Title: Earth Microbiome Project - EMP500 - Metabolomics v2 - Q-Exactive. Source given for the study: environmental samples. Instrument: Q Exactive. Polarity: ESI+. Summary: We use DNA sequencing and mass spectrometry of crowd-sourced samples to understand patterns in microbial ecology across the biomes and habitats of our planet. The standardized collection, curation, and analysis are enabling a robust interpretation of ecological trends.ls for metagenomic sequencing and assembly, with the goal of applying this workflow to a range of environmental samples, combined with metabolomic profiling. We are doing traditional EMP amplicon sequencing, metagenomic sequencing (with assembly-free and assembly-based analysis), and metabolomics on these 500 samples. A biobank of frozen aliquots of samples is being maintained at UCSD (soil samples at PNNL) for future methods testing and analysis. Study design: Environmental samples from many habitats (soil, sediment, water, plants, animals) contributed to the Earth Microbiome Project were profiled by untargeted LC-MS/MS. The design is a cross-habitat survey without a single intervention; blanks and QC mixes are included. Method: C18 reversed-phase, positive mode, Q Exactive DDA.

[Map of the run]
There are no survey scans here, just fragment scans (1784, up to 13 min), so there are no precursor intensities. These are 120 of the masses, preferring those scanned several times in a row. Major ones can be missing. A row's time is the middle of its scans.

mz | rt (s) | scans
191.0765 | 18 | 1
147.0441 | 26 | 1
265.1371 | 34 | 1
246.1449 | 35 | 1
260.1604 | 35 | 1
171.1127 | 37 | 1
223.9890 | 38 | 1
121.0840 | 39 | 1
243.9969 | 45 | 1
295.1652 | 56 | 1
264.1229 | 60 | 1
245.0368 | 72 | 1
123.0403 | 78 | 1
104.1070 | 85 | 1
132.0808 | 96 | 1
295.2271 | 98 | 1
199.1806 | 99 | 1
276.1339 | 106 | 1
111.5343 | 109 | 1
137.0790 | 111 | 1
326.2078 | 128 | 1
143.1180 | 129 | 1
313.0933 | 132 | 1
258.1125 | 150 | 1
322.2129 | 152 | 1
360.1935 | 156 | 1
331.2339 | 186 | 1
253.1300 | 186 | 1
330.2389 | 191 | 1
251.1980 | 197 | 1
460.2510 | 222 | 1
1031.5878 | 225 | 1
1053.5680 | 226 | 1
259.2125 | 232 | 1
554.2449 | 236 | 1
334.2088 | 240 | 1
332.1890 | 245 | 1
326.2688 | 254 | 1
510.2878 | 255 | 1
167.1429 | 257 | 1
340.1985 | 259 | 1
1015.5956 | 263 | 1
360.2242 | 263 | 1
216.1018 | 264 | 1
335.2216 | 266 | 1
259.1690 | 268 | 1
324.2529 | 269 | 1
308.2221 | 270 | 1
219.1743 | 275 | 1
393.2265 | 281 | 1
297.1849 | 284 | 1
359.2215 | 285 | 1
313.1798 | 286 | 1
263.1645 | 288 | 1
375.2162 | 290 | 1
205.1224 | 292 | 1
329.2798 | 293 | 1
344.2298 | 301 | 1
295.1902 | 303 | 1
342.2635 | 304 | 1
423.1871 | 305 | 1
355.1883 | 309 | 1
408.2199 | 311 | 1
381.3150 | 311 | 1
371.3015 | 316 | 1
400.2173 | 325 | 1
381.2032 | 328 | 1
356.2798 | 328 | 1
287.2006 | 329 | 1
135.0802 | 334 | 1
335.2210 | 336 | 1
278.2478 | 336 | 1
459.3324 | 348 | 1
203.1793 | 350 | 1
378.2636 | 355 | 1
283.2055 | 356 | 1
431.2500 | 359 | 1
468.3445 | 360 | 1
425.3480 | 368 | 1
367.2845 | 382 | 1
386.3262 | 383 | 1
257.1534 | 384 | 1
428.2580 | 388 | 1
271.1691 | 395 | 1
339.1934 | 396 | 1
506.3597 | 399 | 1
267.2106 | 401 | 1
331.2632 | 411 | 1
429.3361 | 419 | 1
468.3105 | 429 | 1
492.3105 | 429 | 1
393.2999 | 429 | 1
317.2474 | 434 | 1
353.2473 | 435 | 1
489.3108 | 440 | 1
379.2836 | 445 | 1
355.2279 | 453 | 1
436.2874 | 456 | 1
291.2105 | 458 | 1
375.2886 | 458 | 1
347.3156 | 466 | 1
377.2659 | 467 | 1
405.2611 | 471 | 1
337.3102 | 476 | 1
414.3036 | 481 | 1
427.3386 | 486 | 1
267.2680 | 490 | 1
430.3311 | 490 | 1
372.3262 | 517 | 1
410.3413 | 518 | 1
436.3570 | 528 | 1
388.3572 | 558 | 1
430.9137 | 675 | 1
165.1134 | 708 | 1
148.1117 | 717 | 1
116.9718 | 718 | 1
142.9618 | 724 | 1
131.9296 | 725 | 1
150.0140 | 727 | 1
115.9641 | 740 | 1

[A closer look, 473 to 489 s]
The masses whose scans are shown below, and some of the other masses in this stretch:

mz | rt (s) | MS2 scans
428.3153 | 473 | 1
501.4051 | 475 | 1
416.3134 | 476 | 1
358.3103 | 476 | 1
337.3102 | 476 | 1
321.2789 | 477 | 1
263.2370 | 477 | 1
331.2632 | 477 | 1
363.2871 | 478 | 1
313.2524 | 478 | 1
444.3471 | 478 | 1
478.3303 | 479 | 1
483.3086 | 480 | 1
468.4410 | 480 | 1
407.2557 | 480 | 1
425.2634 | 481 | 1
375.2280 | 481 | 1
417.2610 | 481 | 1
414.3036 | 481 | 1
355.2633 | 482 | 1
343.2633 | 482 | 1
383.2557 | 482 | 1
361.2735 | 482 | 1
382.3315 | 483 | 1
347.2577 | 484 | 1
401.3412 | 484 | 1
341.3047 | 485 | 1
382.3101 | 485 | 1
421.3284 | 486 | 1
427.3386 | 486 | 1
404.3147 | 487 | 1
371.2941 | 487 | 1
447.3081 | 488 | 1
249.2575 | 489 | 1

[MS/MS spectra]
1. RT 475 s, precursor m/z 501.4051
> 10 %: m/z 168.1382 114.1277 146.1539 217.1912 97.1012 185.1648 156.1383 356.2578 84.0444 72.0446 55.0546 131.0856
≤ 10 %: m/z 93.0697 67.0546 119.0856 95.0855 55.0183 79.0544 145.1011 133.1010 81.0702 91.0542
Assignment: Ion formula probably C31H53N2O3+. Another ion of the same compound would help confirm this.
Peak assignments:
- 55.0183: C3H3O+
- 55.0546: C4H7+
- 67.0546: C5H7+
- 72.0446: C3H6NO+
- 79.0544: C6H7+
- 81.0702: C6H9+
- 84.0444: C4H6NO+
- 91.0542: C7H7+
- 93.0697: C7H9+
- 95.0855: C7H11+
- 97.1012: C7H13+
- 114.1277: C7H16N+
- 119.0856: C9H11+
- 131.0856: C10H11+
- 133.1010: C10H13+
- 145.1011: C11H13+
- 146.1539: C8H20NO+
- 156.1383: C9H18NO+
- 168.1382: C10H18NO+
- 185.1648: C10H21N2O+
- 217.1912: C11H25N2O2+
- 356.2578: C23H34NO2+ loss of C8H19NO

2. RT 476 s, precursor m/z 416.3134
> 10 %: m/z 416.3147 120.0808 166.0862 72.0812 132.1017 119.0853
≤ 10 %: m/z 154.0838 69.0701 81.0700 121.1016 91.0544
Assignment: A weak lead: FA 18:2 amide of leucine, C24H43NO3, [M+Na]+. Another ion of the same compound would help confirm this.
Peak assignments:
- 69.0701: C5H9+
- 72.0812: C4H10N+
- 81.0700: C6H9+
- 91.0544: C7H7+
- 119.0853: C9H11+
- 120.0808: C8H10N+
- 121.1016: C9H13+
- 132.1017: C6H14NO2+
- 154.0838: C6H13NNaO2+
- 166.0862: C9H12NO2+
- 416.3147: precursor

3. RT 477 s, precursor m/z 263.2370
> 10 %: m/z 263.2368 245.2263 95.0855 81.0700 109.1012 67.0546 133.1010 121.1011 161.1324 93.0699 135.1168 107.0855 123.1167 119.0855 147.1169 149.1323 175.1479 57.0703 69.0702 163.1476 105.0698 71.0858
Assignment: Composition C18H31O+; not identified further. Likely class: Fatty Acyls.
Peak assignments:
- 57.0703: C4H9+
- 67.0546: C5H7+ loss of C13H24O
- 69.0702: C5H9+ loss of C13H22O
- 71.0858: C5H11+ loss of C13H20O
- 81.0700: C6H9+ loss of C12H22O
- 93.0699: C7H9+ loss of C11H22O
- 95.0855: C7H11+ loss of C11H20O
- 105.0698: C8H9+ loss of C10H22O
- 107.0855: C8H11+ loss of C10H20O
- 109.1012: C8H13+ loss of C10H18O
- 119.0855: C9H11+ loss of C9H20O
- 121.1011: C9H13+ loss of C9H18O
- 123.1167: C9H15+ loss of C9H16O
- 133.1010: C10H13+ loss of C8H18O
- 135.1168: C10H15+ loss of C8H16O
- 147.1169: C11H15+ loss of C7H16O
- 149.1323: C11H17+ loss of C7H14O
- 161.1324: C12H17+ loss of C6H14O
- 163.1476: C12H19+ loss of C6H12O
- 175.1479: C13H19+ loss of C5H12O
- 245.2263: C18H29+ loss of H2O
- 263.2368: precursor

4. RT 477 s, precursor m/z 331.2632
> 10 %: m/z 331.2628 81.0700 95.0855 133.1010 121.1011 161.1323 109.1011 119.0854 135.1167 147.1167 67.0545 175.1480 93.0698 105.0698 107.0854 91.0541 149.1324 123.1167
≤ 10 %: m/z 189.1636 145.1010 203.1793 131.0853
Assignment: A weak lead: FA 22:4;O, C22H36O3, [M+H-H2O]+.
Peak assignments:
- 67.0545: C5H7+
- 81.0700: C6H9+
- 91.0541: C7H7+
- 93.0698: C7H9+
- 95.0855: C7H11+
- 105.0698: C8H9+
- 107.0854: C8H11+
- 109.1011: C8H13+
- 119.0854: C9H11+
- 121.1011: C9H13+
- 123.1167: C9H15+
- 131.0853: C10H11+
- 133.1010: C10H13+ loss of C12H22O2
- 135.1167: C10H15+ loss of C12H20O2
- 145.1010: C11H13+ loss of C11H22O2
- 147.1167: C11H15+ loss of C11H20O2
- 149.1324: C11H17+ loss of C11H18O2
- 161.1323: C12H17+ loss of C10H18O2
- 175.1480: C13H19+ loss of C9H16O2
- 189.1636: C14H21+ loss of C8H14O2
- 203.1793: C15H23+ loss of C7H12O2
- 331.2628: precursor

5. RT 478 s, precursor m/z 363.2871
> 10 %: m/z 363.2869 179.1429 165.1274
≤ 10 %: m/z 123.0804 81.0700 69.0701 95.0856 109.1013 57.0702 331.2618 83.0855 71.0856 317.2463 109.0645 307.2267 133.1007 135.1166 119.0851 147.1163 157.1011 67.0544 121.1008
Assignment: Precursor loses CH4O to 331.2618, C2H6O to 317.2463. Fragments with one fitting formula: 157.1011 C12H13+, 147.1163 C11H15+, 135.1166 C10H15+, 133.1007 C10H13+, 123.0804 C8H11O+, 121.1008 C9H13+, 119.0851 C9H11+, 109.1013 C8H13+, 109.0645 C7H9O+, 95.0856 C7H11+, 83.0855 C6H11+, 81.0700 C6H9+, 71.0856 C5H11+, 69.0701 C5H9+, 67.0544 C5H7+, 57.0702 C4H9+. Tentative formulas, best first: C21H40NaO3+ 0.12. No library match.

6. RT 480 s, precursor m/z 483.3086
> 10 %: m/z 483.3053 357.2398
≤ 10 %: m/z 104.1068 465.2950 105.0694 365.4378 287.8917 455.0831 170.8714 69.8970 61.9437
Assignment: Fragments with one fitting formula: 105.0694 C8H9+, 104.1068 C5H14NO+. No confident formula. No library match.

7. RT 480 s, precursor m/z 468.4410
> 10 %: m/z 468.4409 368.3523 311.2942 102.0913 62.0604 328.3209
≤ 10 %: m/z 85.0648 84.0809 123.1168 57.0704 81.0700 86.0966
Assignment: [M+H]+ of C29H57NO3; probably CCCCCCCCCCCCCCCCCC(=O)OCCN1C(C)(C)CC(O)CC1(C)C or a near isomer.
Peak assignments:
- 57.0704: C4H9+
- 62.0604: C2H8NO+
- 81.0700: C6H9+
- 84.0809: C5H10N+
- 85.0648: C5H9O+
- 86.0966: C5H12N+
- 102.0913: C5H12NO+
- 123.1168: C9H15+
- 311.2942: C20H39O2+ loss of C9H19NO
- 328.3209: C20H42NO2+ loss of C9H16O
- 368.3523: C23H46NO2+ loss of C6H12O
- 468.4409: precursor

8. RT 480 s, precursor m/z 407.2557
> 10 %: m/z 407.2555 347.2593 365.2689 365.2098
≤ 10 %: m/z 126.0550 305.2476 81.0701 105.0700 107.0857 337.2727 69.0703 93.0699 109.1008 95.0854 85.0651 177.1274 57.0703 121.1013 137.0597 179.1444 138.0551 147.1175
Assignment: Composition C25H36NaO3+; not identified further. Another ion of the same compound would help confirm this.
Peak assignments:
- 57.0703: C4H9+
- 69.0703: C5H9+
- 81.0701: C6H9+
- 85.0651: C5H9O+
- 93.0699: C7H9+
- 95.0854: C7H11+
- 105.0700: C8H9+
- 107.0857: C8H11+
- 109.1008: C8H13+
- 121.1013: C9H13+
- 137.0597: C8H9O2+
- 147.1175: C11H15+
- 177.1274: C12H17O+
- 305.2476: C20H33O2+ loss of C5H3NaO
- 365.2098: C22H30NaO3+ loss of C3H6
- 407.2555: precursor

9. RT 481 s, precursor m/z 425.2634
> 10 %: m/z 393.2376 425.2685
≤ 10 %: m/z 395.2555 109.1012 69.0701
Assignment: Precursor loses CH4O to 393.2376. Tentative formulas, best first: C22H37N2O6+ 0.08. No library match.

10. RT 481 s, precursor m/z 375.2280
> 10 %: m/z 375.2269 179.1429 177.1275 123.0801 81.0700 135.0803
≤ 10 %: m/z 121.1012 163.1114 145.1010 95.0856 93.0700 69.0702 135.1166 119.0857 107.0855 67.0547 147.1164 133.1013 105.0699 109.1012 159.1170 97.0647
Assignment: Fragments with one fitting formula: 163.1114 C11H15O+, 159.1170 C12H15+, 147.1164 C11H15+, 145.1010 C11H13+, 135.1166 C10H15+, 135.0803 C9H11O+, 133.1013 C10H13+, 123.0801 C8H11O+, 121.1012 C9H13+, 119.0857 C9H11+, 109.1012 C8H13+, 107.0855 C8H11+, 105.0699 C8H9+, 97.0647 C6H9O+, 95.0856 C7H11+, 93.0700 C7H9+, 81.0700 C6H9+, 69.0702 C5H9+, 67.0547 C5H7+. No confident formula. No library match. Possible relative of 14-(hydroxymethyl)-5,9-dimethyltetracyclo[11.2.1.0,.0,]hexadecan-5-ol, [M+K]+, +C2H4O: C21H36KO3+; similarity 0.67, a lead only.

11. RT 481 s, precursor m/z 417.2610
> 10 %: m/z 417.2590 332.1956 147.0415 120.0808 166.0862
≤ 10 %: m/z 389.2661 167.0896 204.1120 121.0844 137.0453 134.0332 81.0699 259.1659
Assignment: Precursor loses CO to 389.2661. Fragments with one fitting formula: 137.0453 C5H5N4O+, 120.0808 C8H10N+, 81.0699 C6H9+. No confident formula. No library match.

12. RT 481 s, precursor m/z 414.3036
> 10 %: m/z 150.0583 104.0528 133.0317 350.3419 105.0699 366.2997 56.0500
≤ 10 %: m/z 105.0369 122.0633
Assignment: Probably FA 18:1 amide of methionine, C23H43NO3S, as [M+H]+.
Peak assignments:
- 56.0500: C3H6N+
- 104.0528: C4H10NS+
- 105.0369: C4H9OS+
- 105.0699: C8H9+
- 122.0633: C4H12NOS+
- 133.0317: C5H9O2S+
- 150.0583: C5H12NO2S+
- 350.3419: C23H44NO+ loss of O2S
- 366.2997: C22H40NO3+ loss of CH4S

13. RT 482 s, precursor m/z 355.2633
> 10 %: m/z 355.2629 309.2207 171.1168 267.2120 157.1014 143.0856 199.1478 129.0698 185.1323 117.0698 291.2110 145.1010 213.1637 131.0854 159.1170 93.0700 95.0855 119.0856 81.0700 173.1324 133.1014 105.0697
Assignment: C24H35O2+; most likely C24H36O3 as [M+H-H2O]+. No structure assigned. Likely class: Fatty Acyls.
Peak assignments:
- 81.0700: C6H9+
- 93.0700: C7H9+
- 95.0855: C7H11+
- 105.0697: C8H9+
- 117.0698: C9H9+
- 119.0856: C9H11+
- 129.0698: C10H9+
- 131.0854: C10H11+
- 133.1014: C10H13+
- 143.0856: C11H11+
- 145.1010: C11H13+
- 157.1014: C12H13+ loss of C12H22O2
- 159.1170: C12H15+ loss of C12H20O2
- 171.1168: C13H15+ loss of C11H20O2
- 173.1324: C13H17+ loss of C11H18O2
- 185.1323: C14H17+ loss of C10H18O2
- 199.1478: C15H19+ loss of C9H16O2
- 213.1637: C16H21+ loss of C8H14O2
- 291.2110: C22H27+
- 309.2207: C22H29O+ loss of C2H6O
- 355.2629: precursor

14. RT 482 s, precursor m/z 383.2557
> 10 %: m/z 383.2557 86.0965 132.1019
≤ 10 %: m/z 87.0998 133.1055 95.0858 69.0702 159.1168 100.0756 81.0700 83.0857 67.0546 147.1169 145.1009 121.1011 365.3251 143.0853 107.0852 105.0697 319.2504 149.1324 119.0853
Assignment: Fragments with one fitting formula: 159.1168 C12H15+, 147.1169 C11H15+, 145.1009 C11H13+, 143.0853 C11H11+, 132.1019 C6H14NO2+, 121.1011 C9H13+, 107.0852 C8H11+, 105.0697 C8H9+, 100.0756 C5H10NO+, 95.0858 C7H11+, 86.0965 C5H12N+, 83.0857 C6H11+, 81.0700 C6H9+, 69.0702 C5H9+, 67.0546 C5H7+. No confident formula. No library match.

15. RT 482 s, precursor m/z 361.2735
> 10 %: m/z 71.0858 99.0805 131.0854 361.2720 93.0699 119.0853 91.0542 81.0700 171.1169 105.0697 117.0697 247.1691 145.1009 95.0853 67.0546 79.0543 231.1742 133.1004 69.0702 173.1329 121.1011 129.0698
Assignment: Composition C23H37O3+; not identified further.
Peak assignments:
- 67.0546: C5H7+
- 69.0702: C5H9+
- 71.0858: C5H11+
- 79.0543: C6H7+
- 81.0700: C6H9+
- 91.0542: C7H7+
- 93.0699: C7H9+
- 95.0853: C7H11+
- 99.0805: C6H11O+
- 105.0697: C8H9+
- 117.0697: C9H9+
- 119.0853: C9H11+
- 121.1011: C9H13+
- 129.0698: C10H9+
- 131.0854: C10H11+
- 133.1004: C10H13+
- 145.1009: C11H13+
- 171.1169: C13H15+ loss of C10H22O3
- 173.1329: C13H17+ loss of C10H20O3
- 231.1742: C16H23O+ loss of C7H14O2
- 247.1691: C16H23O2+ loss of C7H14O
- 361.2720: precursor

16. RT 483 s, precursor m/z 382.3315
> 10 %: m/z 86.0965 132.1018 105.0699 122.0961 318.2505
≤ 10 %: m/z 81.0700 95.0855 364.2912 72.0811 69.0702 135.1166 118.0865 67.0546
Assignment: A weak lead: FA 17:1 amide of leucine, C23H43NO3, [M+H]+.
Peak assignments:
- 67.0546: C5H7+
- 69.0702: C5H9+
- 72.0811: C4H10N+
- 81.0700: C6H9+
- 86.0965: C5H12N+
- 95.0855: C7H11+
- 105.0699: C8H9+
- 118.0865: C5H12NO2+
- 122.0961: C8H12N+
- 132.1018: C6H14NO2+
- 135.1166: C10H15+

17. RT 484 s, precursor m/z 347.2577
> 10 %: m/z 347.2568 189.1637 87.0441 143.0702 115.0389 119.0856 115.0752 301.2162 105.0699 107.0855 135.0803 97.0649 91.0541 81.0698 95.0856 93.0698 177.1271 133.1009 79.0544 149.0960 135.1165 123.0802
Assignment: Composition C22H35O3+; not identified further.
Peak assignments:
- 79.0544: C6H7+
- 81.0698: C6H9+
- 87.0441: C4H7O2+
- 91.0541: C7H7+
- 93.0698: C7H9+
- 95.0856: C7H11+
- 97.0649: C6H9O+
- 105.0699: C8H9+
- 107.0855: C8H11+
- 115.0389: C5H7O3+
- 115.0752: C6H11O2+
- 119.0856: C9H11+
- 123.0802: C8H11O+
- 133.1009: C10H13+
- 135.0803: C9H11O+
- 135.1165: C10H15+
- 143.0702: C7H11O3+
- 149.0960: C10H13O+ loss of C12H22O2
- 177.1271: C12H17O+ loss of C10H18O2
- 189.1637: C14H21+ loss of C8H14O3
- 301.2162: C20H29O2+ loss of C2H6O
- 347.2568: precursor

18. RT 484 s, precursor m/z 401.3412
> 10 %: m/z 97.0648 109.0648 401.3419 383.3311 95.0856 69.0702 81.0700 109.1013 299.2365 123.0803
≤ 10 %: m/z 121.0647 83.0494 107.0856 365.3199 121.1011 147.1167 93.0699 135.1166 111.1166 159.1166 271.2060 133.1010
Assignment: Composition C27H45O2+; not identified further. Likely class: Steroids and steroid derivatives.
Peak assignments:
- 69.0702: C5H9+
- 81.0700: C6H9+
- 83.0494: C5H7O+
- 93.0699: C7H9+
- 95.0856: C7H11+
- 97.0648: C6H9O+
- 107.0856: C8H11+
- 109.0648: C7H9O+
- 109.1013: C8H13+
- 111.1166: C8H15+
- 121.0647: C8H9O+
- 121.1011: C9H13+
- 123.0803: C8H11O+
- 133.1010: C10H13+
- 135.1166: C10H15+
- 147.1167: C11H15+
- 159.1166: C12H15+
- 271.2060: C19H27O+ loss of C8H18O
- 299.2365: C21H31O+ loss of C6H14O
- 365.3199: C27H41+ loss of 2 H2O
- 383.3311: C27H43O+ loss of H2O
- 401.3419: precursor

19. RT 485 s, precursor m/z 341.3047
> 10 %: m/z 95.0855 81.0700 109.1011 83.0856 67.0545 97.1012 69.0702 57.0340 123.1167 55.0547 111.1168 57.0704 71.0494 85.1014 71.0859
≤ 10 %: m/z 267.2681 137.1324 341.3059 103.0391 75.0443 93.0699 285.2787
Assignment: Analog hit: MG 18:1 | [M+H-H2O]+ | delta +2.0157 | +H2. That gives C21H41O3+. Probably two more hydrogens (a reduced form); the site is not known. The formula is firmer than the structure.
Peak assignments:
- 55.0547: C4H7+
- 57.0340: C3H5O+
- 57.0704: C4H9+
- 67.0545: C5H7+
- 69.0702: C5H9+
- 71.0494: C4H7O+
- 71.0859: C5H11+
- 81.0700: C6H9+
- 83.0856: C6H11+
- 85.1014: C6H13+
- 93.0699: C7H9+
- 95.0855: C7H11+
- 97.1012: C7H13+
- 109.1011: C8H13+
- 111.1168: C8H15+
- 123.1167: C9H15+
- 137.1324: C10H17+
- 267.2681: C18H35O+ loss of C3H6O2
- 341.3059: precursor

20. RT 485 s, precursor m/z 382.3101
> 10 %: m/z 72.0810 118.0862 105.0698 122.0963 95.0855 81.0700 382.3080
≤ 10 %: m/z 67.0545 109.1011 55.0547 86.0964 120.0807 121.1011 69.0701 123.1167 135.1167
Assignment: Composition C26H40NO+; not identified further.
Peak assignments:
- 55.0547: C4H7+
- 67.0545: C5H7+
- 69.0701: C5H9+
- 72.0810: C4H10N+
- 81.0700: C6H9+
- 86.0964: C5H12N+
- 95.0855: C7H11+
- 105.0698: C8H9+
- 109.1011: C8H13+
- 120.0807: C8H10N+
- 121.1011: C9H13+
- 122.0963: C8H12N+
- 123.1167: C9H15+
- 135.1167: C10H15+
- 382.3080: precursor

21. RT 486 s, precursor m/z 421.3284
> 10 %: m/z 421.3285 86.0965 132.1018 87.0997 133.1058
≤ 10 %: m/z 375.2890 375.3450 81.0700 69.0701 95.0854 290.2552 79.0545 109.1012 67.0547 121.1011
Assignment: Fragments with one fitting formula: 132.1018 C6H14NO2+, 95.0854 C7H11+, 86.0965 C5H12N+, 81.0700 C6H9+, 69.0701 C5H9+. No confident formula. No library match.

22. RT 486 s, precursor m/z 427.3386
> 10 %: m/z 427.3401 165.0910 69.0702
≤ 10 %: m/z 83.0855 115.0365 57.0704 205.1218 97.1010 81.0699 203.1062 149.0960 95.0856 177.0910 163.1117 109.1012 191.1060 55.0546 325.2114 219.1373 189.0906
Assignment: Fragments with one fitting formula: 163.1117 C11H15O+, 149.0960 C10H13O+, 109.1012 C8H13+, 97.1010 C7H13+, 95.0856 C7H11+, 83.0855 C6H11+, 81.0699 C6H9+, 69.0702 C5H9+, 57.0704 C4H9+, 55.0546 C4H7+. No confident formula. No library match.

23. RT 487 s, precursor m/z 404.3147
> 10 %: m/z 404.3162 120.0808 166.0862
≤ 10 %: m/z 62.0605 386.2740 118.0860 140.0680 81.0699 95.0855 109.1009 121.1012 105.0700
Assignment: Appears at about the same time as scan 16, and the two masses fit one molecule, C23H43NO3, as [M+H]+ there and [M+Na]+ here. From this scan alone: [M+H]+ of C25H41NO3; probably Phe-C16:0, CCCCCCCCCCCCCCCC(=O)NC(Cc1ccccc1)C(=O)O or a near isomer. Likely class: Carboxylic acids and derivatives.
Peak assignments:
- 62.0605: C2H8NO+
- 81.0699: C6H9+
- 95.0855: C7H11+
- 105.0700: C8H9+
- 109.1009: C8H13+
- 118.0860: C5H12NO2+
- 120.0808: C8H10N+
- 121.1012: C9H13+
- 166.0862: C9H12NO2+
- 404.3162: precursor

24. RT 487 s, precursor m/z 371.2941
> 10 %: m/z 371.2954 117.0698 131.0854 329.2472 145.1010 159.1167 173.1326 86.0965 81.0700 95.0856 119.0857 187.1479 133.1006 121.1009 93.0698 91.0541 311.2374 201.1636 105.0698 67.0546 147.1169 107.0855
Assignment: Precursor loses C3H6 to 329.2472. Fragments with one fitting formula: 173.1326 C13H17+, 159.1167 C12H15+, 147.1169 C11H15+, 145.1010 C11H13+, 131.0854 C10H11+, 121.1009 C9H13+, 119.0857 C9H11+, 117.0698 C9H9+, 107.0855 C8H11+, 105.0698 C8H9+, 95.0856 C7H11+, 93.0698 C7H9+, 91.0541 C7H7+, 86.0965 C5H12N+, 81.0700 C6H9+, 67.0546 C5H7+. No confident formula. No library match.

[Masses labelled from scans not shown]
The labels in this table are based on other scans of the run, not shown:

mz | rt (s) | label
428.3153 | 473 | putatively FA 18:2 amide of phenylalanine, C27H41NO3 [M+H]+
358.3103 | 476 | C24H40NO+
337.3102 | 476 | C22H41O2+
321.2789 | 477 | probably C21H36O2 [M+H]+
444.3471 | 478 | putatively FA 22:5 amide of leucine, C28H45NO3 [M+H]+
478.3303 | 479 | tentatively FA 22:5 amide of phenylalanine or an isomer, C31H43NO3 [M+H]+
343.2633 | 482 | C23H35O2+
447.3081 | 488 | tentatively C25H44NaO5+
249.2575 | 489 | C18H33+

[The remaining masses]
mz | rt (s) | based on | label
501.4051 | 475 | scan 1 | tentatively C31H53N2O3+
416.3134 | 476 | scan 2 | tentatively FA 18:2 amide of leucine, C24H43NO3 [M+Na]+
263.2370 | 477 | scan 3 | C18H31O+
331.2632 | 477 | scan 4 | tentatively FA 22:4;O, C22H36O3 [M+H-H2O]+
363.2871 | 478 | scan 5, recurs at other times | unknown (perhaps background, or a peak's tail)
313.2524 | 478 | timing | probably [M+H-2H2O]+ of the molecule that gives 331.2632 (tentatively FA 22:4;O)
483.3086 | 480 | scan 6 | unknown
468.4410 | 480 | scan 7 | likely CCCCCCCCCCCCCCCCCC(=O)OCCN1C(C)(C)CC(O)CC1(C)C or an isomer, C29H57NO3 [M+H]+, usually a lab contaminant
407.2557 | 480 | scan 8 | probably C25H36NaO3+
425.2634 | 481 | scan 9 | unknown
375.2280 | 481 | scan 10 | unknown
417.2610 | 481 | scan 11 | unknown
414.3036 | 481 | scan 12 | likely FA 18:1 amide of methionine, C23H43NO3S [M+H]+
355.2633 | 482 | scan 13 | probably C24H36O3 [M+H-H2O]+
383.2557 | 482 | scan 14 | unknown
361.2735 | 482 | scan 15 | C23H37O3+
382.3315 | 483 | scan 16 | tentatively FA 17:1 amide of leucine, C23H43NO3 [M+H]+
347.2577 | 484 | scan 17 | C22H35O3+
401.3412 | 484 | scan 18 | C27H45O2+
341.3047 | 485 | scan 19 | C21H41O3+
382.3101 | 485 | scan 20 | C26H40NO+
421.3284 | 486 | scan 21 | unknown
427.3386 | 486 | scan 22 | unknown
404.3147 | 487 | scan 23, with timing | likely Phe-C16:0 or an isomer, C25H41NO3 [M+H]+, though it may just be [M+Na]+ of the molecule that gives 382.3315 (tentatively FA 17:1 amide of leucine)
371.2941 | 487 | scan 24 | unknown

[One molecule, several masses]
- At 477 s, 2 masses probably come from one molecule, tentatively FA 22:4;O (C22H36O3): 331.2632 [M+H-H2O]+ and 313.2524 [M+H-2H2O]+.